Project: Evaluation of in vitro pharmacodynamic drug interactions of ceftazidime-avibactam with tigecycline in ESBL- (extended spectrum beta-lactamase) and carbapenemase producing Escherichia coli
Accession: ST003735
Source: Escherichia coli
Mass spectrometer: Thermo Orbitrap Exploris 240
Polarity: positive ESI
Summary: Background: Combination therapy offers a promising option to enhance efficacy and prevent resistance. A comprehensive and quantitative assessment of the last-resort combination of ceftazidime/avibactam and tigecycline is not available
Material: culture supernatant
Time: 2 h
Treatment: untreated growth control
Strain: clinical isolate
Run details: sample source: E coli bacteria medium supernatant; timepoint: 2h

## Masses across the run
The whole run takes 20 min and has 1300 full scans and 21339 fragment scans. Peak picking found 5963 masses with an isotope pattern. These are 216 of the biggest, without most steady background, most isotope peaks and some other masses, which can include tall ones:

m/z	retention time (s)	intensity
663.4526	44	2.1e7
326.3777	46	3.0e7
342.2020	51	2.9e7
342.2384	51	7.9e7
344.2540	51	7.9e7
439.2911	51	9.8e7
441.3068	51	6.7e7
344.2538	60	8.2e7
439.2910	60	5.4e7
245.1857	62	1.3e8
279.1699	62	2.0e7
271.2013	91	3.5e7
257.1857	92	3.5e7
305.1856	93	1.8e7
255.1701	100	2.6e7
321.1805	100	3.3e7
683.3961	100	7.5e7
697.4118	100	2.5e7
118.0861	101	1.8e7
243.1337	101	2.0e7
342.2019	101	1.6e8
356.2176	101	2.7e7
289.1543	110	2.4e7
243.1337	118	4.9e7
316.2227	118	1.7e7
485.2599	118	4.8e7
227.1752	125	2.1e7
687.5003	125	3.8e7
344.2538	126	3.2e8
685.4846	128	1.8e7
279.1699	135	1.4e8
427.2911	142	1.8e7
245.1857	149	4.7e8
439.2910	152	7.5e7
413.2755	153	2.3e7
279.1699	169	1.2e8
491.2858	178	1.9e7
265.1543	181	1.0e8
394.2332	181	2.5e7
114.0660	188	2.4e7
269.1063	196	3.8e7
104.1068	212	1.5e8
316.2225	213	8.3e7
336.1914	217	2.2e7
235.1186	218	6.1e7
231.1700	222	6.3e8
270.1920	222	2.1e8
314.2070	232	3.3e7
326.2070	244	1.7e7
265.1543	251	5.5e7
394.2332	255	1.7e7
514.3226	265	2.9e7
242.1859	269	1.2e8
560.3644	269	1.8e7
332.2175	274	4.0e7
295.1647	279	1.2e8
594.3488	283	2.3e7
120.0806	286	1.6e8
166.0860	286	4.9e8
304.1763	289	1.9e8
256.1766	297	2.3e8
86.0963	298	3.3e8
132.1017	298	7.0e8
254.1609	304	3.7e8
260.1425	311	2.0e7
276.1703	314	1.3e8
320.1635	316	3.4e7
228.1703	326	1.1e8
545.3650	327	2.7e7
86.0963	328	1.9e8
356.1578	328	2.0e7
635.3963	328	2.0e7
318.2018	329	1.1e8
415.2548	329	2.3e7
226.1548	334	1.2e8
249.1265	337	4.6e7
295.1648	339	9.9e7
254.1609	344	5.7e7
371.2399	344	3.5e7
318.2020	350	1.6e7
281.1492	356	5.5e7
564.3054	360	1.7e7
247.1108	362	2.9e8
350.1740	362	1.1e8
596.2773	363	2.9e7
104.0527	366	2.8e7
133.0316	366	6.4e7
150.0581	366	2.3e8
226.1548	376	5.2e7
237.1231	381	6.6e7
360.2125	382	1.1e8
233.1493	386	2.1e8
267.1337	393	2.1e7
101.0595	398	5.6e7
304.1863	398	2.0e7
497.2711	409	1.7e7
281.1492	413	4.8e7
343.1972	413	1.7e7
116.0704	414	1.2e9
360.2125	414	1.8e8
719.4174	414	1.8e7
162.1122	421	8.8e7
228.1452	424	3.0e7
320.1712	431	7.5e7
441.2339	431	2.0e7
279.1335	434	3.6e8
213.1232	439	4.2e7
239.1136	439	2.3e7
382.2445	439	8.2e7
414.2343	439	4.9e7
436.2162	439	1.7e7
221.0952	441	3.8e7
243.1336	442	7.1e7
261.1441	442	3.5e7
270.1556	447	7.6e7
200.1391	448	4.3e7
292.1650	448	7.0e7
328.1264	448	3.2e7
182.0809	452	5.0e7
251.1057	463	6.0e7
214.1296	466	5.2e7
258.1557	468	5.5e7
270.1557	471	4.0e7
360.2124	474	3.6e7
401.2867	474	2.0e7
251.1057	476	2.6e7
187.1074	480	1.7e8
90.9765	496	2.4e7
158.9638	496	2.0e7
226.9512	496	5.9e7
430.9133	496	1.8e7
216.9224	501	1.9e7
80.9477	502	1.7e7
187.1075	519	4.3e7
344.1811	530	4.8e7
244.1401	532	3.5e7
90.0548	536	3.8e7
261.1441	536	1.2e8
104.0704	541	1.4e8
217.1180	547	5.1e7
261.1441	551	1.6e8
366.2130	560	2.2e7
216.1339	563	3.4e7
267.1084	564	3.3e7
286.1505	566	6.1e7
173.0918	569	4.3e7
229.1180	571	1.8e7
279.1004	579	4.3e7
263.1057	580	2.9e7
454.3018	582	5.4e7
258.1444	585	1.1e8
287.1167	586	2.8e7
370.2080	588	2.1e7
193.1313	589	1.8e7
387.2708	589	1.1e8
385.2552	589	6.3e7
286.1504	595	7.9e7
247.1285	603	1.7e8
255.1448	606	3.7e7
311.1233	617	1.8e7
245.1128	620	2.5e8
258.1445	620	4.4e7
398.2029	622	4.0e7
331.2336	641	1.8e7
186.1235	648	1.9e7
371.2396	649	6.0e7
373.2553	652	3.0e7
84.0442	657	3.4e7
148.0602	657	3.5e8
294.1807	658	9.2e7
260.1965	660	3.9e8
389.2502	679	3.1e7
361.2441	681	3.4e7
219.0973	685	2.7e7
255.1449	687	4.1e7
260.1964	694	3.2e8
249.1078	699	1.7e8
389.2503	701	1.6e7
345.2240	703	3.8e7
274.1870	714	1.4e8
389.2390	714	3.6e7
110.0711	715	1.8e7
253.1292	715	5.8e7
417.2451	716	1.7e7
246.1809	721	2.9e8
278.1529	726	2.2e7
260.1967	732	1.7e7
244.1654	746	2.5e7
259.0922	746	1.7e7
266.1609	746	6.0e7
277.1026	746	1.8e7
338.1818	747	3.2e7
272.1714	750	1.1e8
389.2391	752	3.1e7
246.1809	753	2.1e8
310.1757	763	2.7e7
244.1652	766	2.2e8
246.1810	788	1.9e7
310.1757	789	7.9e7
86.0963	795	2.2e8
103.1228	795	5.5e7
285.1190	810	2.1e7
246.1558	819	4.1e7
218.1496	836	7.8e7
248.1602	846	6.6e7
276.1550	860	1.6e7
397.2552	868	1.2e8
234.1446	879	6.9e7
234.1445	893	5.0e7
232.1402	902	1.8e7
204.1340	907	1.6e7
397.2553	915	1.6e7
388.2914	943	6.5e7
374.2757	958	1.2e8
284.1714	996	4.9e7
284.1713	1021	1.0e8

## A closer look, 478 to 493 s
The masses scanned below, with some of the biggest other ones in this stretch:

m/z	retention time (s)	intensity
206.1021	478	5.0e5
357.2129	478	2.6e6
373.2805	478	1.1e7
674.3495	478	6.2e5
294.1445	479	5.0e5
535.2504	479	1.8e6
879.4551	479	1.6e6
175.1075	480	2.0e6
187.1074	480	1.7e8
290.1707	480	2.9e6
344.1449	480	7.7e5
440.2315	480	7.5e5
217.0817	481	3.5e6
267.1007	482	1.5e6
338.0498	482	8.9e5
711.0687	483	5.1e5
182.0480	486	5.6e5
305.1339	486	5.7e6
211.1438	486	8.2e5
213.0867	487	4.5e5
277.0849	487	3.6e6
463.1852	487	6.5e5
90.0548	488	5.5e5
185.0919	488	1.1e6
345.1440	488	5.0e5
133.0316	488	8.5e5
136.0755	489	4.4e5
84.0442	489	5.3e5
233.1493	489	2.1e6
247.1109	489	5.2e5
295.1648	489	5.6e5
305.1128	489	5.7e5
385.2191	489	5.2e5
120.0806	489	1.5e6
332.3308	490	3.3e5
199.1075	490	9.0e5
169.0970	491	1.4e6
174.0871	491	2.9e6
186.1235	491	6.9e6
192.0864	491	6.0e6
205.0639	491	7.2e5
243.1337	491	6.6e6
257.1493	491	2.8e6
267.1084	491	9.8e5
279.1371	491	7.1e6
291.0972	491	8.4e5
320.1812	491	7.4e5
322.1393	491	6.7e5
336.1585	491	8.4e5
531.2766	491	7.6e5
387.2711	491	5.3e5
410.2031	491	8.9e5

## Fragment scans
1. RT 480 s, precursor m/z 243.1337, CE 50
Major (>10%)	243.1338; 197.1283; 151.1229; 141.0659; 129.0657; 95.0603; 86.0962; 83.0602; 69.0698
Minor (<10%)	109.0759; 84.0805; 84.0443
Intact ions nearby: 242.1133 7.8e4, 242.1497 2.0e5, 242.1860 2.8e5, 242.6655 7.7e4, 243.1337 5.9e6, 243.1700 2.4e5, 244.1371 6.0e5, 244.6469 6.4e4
The ion is C11H19N2O4+. Confidence 1.00. Likely class: Carboxylic acids and derivatives. May be an in-source fragment.
Peaks:
  243.1338 C11H19N2O4+ (precursor)
  197.1283 C10H17N2O2+ (loss of CH2O2)
  151.1229 C9H15N2+ (loss of C2H4O4)
  141.0659 C6H9N2O2+
  129.0657 C5H9N2O2+
  109.0759 C6H9N2+
  95.0603 C5H7N2+
  86.0962 C5H12N+
  84.0805 C5H10N+
  84.0443 C4H6NO+
  83.0602 C4H7N2+
  69.0698 C5H9+

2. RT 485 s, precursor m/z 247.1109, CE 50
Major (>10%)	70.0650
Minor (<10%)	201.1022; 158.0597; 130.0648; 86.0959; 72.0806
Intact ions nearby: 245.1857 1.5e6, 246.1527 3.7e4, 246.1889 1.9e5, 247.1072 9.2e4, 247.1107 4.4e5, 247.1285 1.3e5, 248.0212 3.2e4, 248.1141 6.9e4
[M+H]+ of C10H18N2O3S; probably Methionylproline, CSCCC(N)C(=O)N1CCCC1C(=O)O or a near isomer. Confidence 0.71. Likely class: Carboxylic acids and derivatives.
Peaks:
  130.0648 C9H8N+
  86.0959 C5H12N+
  72.0806 C4H10N+
  70.0650 C4H8N+

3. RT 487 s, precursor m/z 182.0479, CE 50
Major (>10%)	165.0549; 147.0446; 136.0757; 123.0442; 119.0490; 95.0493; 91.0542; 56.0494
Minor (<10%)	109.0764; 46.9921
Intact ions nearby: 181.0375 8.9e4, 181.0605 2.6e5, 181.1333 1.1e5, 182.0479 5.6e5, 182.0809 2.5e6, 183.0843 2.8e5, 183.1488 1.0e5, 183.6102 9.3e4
[M+H]+ of C5H11NO4S, probably methionine sulfone, CS(=O)(=O)CCC(N)C(=O)O. Some main peaks are unassigned, so the spectrum may be mixed. The spectrum may be mixed.

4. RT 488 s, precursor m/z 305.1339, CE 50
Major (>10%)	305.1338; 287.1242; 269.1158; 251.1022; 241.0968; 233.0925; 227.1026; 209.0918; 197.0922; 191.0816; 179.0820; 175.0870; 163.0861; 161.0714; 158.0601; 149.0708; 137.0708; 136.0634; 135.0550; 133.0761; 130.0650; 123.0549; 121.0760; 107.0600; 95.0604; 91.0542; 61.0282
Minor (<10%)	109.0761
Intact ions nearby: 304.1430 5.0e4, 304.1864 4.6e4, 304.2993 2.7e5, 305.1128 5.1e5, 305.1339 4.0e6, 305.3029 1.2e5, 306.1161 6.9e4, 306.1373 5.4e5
[M+H]+ of C12H20N2O7; probably Deoxyfructosazine, OCC(O)C(O)Cc1cnc(C(O)C(O)C(O)CO)cn1 or a near isomer. Confidence 0.78. Likely class: Diazines.
Peaks:
  305.1338 C12H21N2O7+ (precursor)
  287.1242 C12H19N2O6+ (loss of H2O)
  251.1022 C12H15N2O4+ (loss of 3 H2O)
  233.0925 C12H13N2O3+
  227.1026 C10H15N2O4+ (loss of C2H6O3)
  209.0918 C10H13N2O3+
  197.0922 C9H13N2O3+
  191.0816 C10H11N2O2+
  179.0820 C9H11N2O2+
  175.0870 C10H11N2O+
  163.0861 C9H11N2O+
  161.0714 C9H9N2O+
  158.0601 C10H8NO+
  149.0708 C8H9N2O+
  137.0708 C7H9N2O+
  136.0634 C7H8N2O+•
  135.0550 C7H7N2O+
  133.0761 C8H9N2+
  130.0650 C9H8N+
  123.0549 C6H7N2O+
  121.0760 C7H9N2+
  109.0761 C6H9N2+
  107.0600 C6H7N2+
  95.0604 C5H7N2+
  91.0542 C7H7+
  61.0282 C2H5O2+
Structure candidates for C12H20N2O7 [M+H]+, most likely first:
  Deoxyfructosazine, OCC(O)C(O)Cc1cnc(C(O)C(O)C(O)CO)cn1, p=0.31
  OCC(O)C(O)Cc1cncc(C(O)C(O)C(O)CO)n1, p=0.11
  something else, p=0.58

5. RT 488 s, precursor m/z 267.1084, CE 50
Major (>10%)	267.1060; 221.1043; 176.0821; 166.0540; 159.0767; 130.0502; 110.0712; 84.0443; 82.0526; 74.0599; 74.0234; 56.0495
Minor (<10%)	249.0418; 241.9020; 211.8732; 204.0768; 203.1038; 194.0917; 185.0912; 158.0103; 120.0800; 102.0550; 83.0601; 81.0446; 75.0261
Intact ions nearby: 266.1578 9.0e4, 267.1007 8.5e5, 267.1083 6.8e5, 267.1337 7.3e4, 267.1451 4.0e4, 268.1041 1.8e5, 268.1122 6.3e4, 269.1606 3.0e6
The ion is C11H15N4O4+. Confidence 0.99. Likely class: Carboxylic acids and derivatives.
Peaks:
  267.1060 C11H15N4O4+ (precursor)
  204.0768 C10H10N3O2+ (loss of CH5NO2)
  194.0917 C9H12N3O2+ (loss of C2H3NO2)
  185.0912 C8H13N2O3+ (loss of C3H2N2O)
  176.0821 C9H10N3O+ (loss of C2H5NO3)
  159.0767 C6H11N2O3+
  130.0502 C5H8NO3+
  120.0800 C8H10N+
  110.0712 C5H8N3+
  102.0550 C4H8NO2+
  84.0443 C4H6NO+
  83.0601 C4H7N2+
  81.0446 C4H5N2+
  74.0599 C3H8NO+
  74.0234 C2H4NO2+
  56.0495 C3H6N+
Structure candidates, most likely first:
  O=C1CCC(C(=O)NC(Cc2cnc[nH]2)C(=O)O)N1 as [M+H]+, p=0.21
  gamma-Glu-His, NC(CCC(=O)NC(Cc1cnc[nH]1)C(=O)O)C(=O)O as [M+H-H2O]+, p=0.07
  something else, p=0.72

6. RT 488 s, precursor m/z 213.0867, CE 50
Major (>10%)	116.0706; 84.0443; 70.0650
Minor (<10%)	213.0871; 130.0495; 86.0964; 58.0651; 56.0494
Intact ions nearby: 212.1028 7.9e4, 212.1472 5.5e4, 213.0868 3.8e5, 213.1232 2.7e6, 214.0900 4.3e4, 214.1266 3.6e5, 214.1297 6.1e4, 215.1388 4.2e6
The ion is C9H13N2O4+. Confidence 0.99. Likely class: Carboxylic acids and derivatives.
Peaks:
  213.0871 C9H13N2O4+ (precursor)
  130.0495 C5H8NO3+ (loss of C4H5NO)
  116.0706 C5H10NO2+ (loss of C4H3NO2)
  84.0443 C4H6NO+
  70.0650 C4H8N+
  58.0651 C3H8N+
  56.0494 C3H6N+

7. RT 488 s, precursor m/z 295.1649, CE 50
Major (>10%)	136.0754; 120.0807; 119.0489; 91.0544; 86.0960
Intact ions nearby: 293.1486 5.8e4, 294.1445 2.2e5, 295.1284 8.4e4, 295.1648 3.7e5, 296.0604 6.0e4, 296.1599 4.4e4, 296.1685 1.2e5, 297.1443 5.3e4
Level 3: C15H22N2O4 | [M+H]+ | H-Tyr-Leu-OH or isomer | CC(C)CC(NC(=O)C(N)Cc1ccc(O)cc1)C(=O)O. Compound class: Organic acids and derivatives > Carboxylic acids and derivatives.
Peaks:
  136.0754 C8H10NO+
  120.0807 C8H10N+
  119.0489 C8H7O+
  91.0544 C7H7+
  86.0960 C5H12N+

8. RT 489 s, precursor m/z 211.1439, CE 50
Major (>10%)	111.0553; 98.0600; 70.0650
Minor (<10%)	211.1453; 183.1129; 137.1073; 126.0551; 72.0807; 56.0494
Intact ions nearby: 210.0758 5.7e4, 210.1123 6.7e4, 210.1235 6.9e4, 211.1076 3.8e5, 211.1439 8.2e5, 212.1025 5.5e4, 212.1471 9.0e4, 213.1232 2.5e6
The ion is C11H19N2O2+. Confidence 1.00. Likely class: Carboxylic acids and derivatives.
Peaks:
  211.1453 C11H19N2O2+ (precursor)
  183.1129 C9H15N2O2+ (loss of C2H4)
  137.1073 C8H13N2+ (loss of C3H6O2)
  126.0551 C6H8NO2+ (loss of C5H11N)
  111.0553 C5H7N2O+
  98.0600 C5H8NO+
  72.0807 C4H10N+
  70.0650 C4H8N+
  56.0494 C3H6N+

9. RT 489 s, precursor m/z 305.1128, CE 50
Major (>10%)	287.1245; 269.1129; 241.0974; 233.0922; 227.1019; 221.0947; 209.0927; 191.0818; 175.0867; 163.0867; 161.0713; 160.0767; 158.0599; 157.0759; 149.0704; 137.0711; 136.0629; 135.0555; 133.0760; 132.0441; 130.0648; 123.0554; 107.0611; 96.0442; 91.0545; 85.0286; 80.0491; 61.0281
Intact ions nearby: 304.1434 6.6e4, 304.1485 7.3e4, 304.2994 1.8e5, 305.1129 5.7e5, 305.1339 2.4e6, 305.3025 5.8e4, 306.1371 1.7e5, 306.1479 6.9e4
Ion C15H17N2O5+, likely [M+H]+ of C15H16N2O5; structure open. Confidence 0.72. The spectrum may be mixed.
Peaks:
  241.0974 C14H13N2O2+ (loss of CH2O2 + H2O)
  233.0922 C12H13N2O3+ (loss of C3H4O2)
  209.0927 C10H13N2O3+ (loss of C5H4O2)
  191.0818 C10H11N2O2+
  175.0867 C10H11N2O+
  163.0867 C9H11N2O+
  161.0713 C9H9N2O+
  158.0599 C10H8NO+
  157.0759 C10H9N2+
  149.0704 C8H9N2O+
  137.0711 C7H9N2O+
  136.0629 C7H8N2O+•
  135.0555 C7H7N2O+
  133.0760 C8H9N2+
  132.0441 C8H6NO+
  130.0648 C9H8N+
  123.0554 C6H7N2O+
  107.0611 C6H7N2+
  96.0442 C5H6NO+
  91.0545 C7H7+
  85.0286 C4H5O2+
  80.0491 C5H6N+
  61.0281 C2H5O2+

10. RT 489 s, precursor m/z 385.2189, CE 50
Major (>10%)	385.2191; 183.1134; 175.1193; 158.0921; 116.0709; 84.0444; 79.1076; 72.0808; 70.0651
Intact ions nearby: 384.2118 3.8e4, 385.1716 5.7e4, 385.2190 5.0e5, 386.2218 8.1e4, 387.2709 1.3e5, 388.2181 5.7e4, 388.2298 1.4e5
[M+H]+ of C16H28N6O5; probably PyroGlu-Val-Arg, CC(C)C(NC(=O)C1CCC(=O)N1)C(=O)NC(CCCN=C(N)N)C(=O)O or a near isomer. Confidence 0.70. Likely class: Polypeptides.
Peaks:
  385.2191 C16H29N6O5+ (precursor)
  183.1134 C9H15N2O2+
  175.1193 C6H15N4O2+
  158.0921 C6H12N3O2+
  116.0709 C5H10NO2+
  84.0444 C4H6NO+
  72.0808 C4H10N+
  70.0651 C4H8N+

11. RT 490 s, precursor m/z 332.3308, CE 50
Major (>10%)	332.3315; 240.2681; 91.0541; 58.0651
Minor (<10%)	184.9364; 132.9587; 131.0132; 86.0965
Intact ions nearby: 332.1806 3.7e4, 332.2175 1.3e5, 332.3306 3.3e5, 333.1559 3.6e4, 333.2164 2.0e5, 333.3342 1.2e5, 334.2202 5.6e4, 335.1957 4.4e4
The ion is C23H42N+. Confidence 1.00. Likely class: Benzene and substituted derivatives.
Peaks:
  332.3315 C23H42N+ (precursor)
  240.2681 C16H34N+ (loss of C7H8)
  91.0541 C7H7+
  86.0965 C5H12N+
  58.0651 C3H8N+

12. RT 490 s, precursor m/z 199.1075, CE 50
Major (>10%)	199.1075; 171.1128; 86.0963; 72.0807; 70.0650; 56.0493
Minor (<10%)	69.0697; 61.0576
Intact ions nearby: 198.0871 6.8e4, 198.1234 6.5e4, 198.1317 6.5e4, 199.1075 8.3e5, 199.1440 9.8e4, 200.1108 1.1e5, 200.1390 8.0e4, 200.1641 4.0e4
Ion C9H15N2O3+, likely [M+H]+ of C9H14N2O3; structure open. Confidence 0.72. Likely class: Carboxylic acids and derivatives.
Peaks:
  199.1075 C9H15N2O3+ (precursor)
  171.1128 C8H15N2O2+ (loss of CO)
  86.0963 C5H12N+
  72.0807 C4H10N+
  70.0650 C4H8N+
  69.0697 C5H9+
  56.0493 C3H6N+

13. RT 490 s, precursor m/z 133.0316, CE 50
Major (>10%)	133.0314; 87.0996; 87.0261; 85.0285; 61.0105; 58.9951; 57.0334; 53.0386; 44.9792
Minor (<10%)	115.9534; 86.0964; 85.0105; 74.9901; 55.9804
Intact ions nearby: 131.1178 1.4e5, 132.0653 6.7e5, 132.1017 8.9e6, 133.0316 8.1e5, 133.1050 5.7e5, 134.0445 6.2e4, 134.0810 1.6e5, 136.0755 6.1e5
The ion is C5H9O2S+. Confidence 1.00.
Peaks:
  133.0314 C5H9O2S+ (precursor)
  87.0261 C4H7S+ (loss of CH2O2)
  85.0285 C4H5O2+ (loss of CH4S)
  85.0105 C4H5S+ (loss of CH4O2)
  74.9901 C2H3OS+ (loss of C3H6O)
  61.0105 C2H5S+ (loss of C3H4O2)
  58.9951 C2H3S+ (loss of C3H6O2)
  57.0334 C3H5O+ (loss of C2H4OS)
  53.0386 C4H5+ (loss of CH4O2S)
  44.9792 CHS+ (loss of C4H8O2)

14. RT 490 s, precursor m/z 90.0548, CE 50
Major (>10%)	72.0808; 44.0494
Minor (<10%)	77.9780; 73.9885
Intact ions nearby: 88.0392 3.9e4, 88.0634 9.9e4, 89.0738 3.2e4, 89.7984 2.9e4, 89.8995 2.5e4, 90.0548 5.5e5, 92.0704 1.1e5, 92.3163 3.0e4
The ion is C3H8NO2+. Confidence 0.99.
Peaks:
  44.0494 C2H6N+ (loss of CH2O2)

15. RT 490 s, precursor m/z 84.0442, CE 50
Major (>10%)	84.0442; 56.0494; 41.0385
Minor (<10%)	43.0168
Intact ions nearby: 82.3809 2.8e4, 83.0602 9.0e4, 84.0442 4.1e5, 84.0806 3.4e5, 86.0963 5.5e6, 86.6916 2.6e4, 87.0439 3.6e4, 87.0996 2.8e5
The ion is C4H6NO+. May be an in-source fragment. Confidence 0.98.
Peaks:
  84.0442 C4H6NO+ (precursor)
  56.0494 C3H6N+ (loss of CO)
  43.0168 C2H3O+ (loss of C2H3N)
  41.0385 C3H5+ (loss of HNCO)

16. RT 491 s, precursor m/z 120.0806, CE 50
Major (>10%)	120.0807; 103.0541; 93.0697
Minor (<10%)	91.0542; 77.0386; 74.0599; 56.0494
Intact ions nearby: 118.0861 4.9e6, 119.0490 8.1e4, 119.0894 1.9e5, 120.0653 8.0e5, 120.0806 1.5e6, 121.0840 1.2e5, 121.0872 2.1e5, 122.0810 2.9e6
The ion is C8H10N+. May be an in-source fragment. Confidence 1.00.
Peaks:
  120.0807 C8H10N+ (precursor)
  103.0541 C8H7+ (loss of NH3)
  93.0697 C7H9+ (loss of HCN)
  91.0542 C7H7+ (loss of CH3N)
  77.0386 C6H5+ (loss of C2H5N)
  56.0494 C3H6N+ (loss of C5H4)

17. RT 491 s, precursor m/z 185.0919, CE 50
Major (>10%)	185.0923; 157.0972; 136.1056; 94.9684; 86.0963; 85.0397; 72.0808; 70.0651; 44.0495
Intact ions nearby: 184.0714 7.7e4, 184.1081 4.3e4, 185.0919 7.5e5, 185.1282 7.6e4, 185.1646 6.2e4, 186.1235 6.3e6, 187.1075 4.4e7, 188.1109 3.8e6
Ion C8H13N2O3+, likely [M+H]+ of C8H12N2O3; structure open. Confidence 0.75.
Peaks:
  185.0923 C8H13N2O3+ (precursor)
  157.0972 C7H13N2O2+ (loss of CO)
  86.0963 C5H12N+ (loss of C3HNO3)
  85.0397 C3H5N2O+
  72.0808 C4H10N+
  70.0651 C4H8N+
  44.0495 C2H6N+

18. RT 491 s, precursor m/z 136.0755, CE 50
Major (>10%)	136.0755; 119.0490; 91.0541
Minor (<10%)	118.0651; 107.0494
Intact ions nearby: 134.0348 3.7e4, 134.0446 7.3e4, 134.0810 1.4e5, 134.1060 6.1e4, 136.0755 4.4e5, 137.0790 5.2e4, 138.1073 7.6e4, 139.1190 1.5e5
The ion is C8H10NO+. May be an in-source fragment. Confidence 1.00.
Peaks:
  136.0755 C8H10NO+ (precursor)
  119.0490 C8H7O+ (loss of NH3)
  118.0651 C8H8N+ (loss of H2O)
  107.0494 C7H7O+ (loss of CH3N)
  91.0541 C7H7+ (loss of CH3NO)

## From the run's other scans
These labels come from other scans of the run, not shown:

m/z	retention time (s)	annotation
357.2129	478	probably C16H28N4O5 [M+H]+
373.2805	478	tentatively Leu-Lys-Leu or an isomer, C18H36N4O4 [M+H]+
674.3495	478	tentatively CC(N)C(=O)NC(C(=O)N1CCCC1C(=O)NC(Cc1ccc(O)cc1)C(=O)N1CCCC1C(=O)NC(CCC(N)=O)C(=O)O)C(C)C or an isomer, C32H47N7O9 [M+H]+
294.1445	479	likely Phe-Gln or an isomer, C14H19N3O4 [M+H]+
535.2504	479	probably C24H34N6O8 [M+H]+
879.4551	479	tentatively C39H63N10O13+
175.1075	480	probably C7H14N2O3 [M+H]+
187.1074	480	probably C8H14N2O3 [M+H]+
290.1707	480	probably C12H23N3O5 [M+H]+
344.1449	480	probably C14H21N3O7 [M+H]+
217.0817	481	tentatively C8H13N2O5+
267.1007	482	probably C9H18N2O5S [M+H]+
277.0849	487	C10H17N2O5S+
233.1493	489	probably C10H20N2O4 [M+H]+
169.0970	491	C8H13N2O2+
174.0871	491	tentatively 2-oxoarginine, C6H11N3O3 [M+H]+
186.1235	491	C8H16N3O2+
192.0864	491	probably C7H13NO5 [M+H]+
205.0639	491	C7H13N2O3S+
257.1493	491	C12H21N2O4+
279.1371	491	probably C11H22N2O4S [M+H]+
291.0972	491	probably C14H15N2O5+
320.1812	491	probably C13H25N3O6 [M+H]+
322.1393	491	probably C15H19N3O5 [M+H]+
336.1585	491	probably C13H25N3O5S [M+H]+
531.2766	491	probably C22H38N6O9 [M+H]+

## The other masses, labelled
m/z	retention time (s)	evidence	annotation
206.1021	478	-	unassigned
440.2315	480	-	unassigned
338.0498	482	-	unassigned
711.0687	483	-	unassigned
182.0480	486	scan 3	likely methionine sulfone, C5H11NO4S [M+H]+ (the spectrum may be mixed)
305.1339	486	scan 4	likely Deoxyfructosazine or an isomer, C12H20N2O7 [M+H]+
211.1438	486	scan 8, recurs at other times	C11H19N2O2+ (perhaps background, or a peak's tail)
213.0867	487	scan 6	C9H13N2O4+
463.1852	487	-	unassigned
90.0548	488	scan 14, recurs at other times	C3H8NO2+ (perhaps background, or a peak's tail)
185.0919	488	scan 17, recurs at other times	probably C8H12N2O3 [M+H]+ (perhaps background, or a peak's tail)
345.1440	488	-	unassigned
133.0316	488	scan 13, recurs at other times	C5H9O2S+ (perhaps background, or a peak's tail)
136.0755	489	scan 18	C8H10NO+
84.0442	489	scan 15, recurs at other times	C4H6NO+ (perhaps background, or a peak's tail)
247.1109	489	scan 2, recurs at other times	likely Methionylproline or an isomer, C10H18N2O3S [M+H]+ (perhaps background, or a peak's tail)
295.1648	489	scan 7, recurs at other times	tentatively H-Tyr-Leu-OH or an isomer, C15H22N2O4 [M+H]+ (perhaps background, or a peak's tail)
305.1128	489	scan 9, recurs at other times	probably C15H16N2O5 [M+H]+ (the spectrum may be mixed) (perhaps background, or a peak's tail)
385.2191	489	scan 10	likely PyroGlu-Val-Arg or an isomer, C16H28N6O5 [M+H]+
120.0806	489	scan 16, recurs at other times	C8H10N+ (perhaps background, or a peak's tail)
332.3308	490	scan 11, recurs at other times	C23H42N+ (perhaps background, or a peak's tail)
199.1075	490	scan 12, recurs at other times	probably C9H14N2O3 [M+H]+ (perhaps background, or a peak's tail)
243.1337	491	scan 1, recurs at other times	C11H19N2O4+ (perhaps background, or a peak's tail)
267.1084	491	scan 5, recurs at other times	C11H15N4O4+ (perhaps background, or a peak's tail)
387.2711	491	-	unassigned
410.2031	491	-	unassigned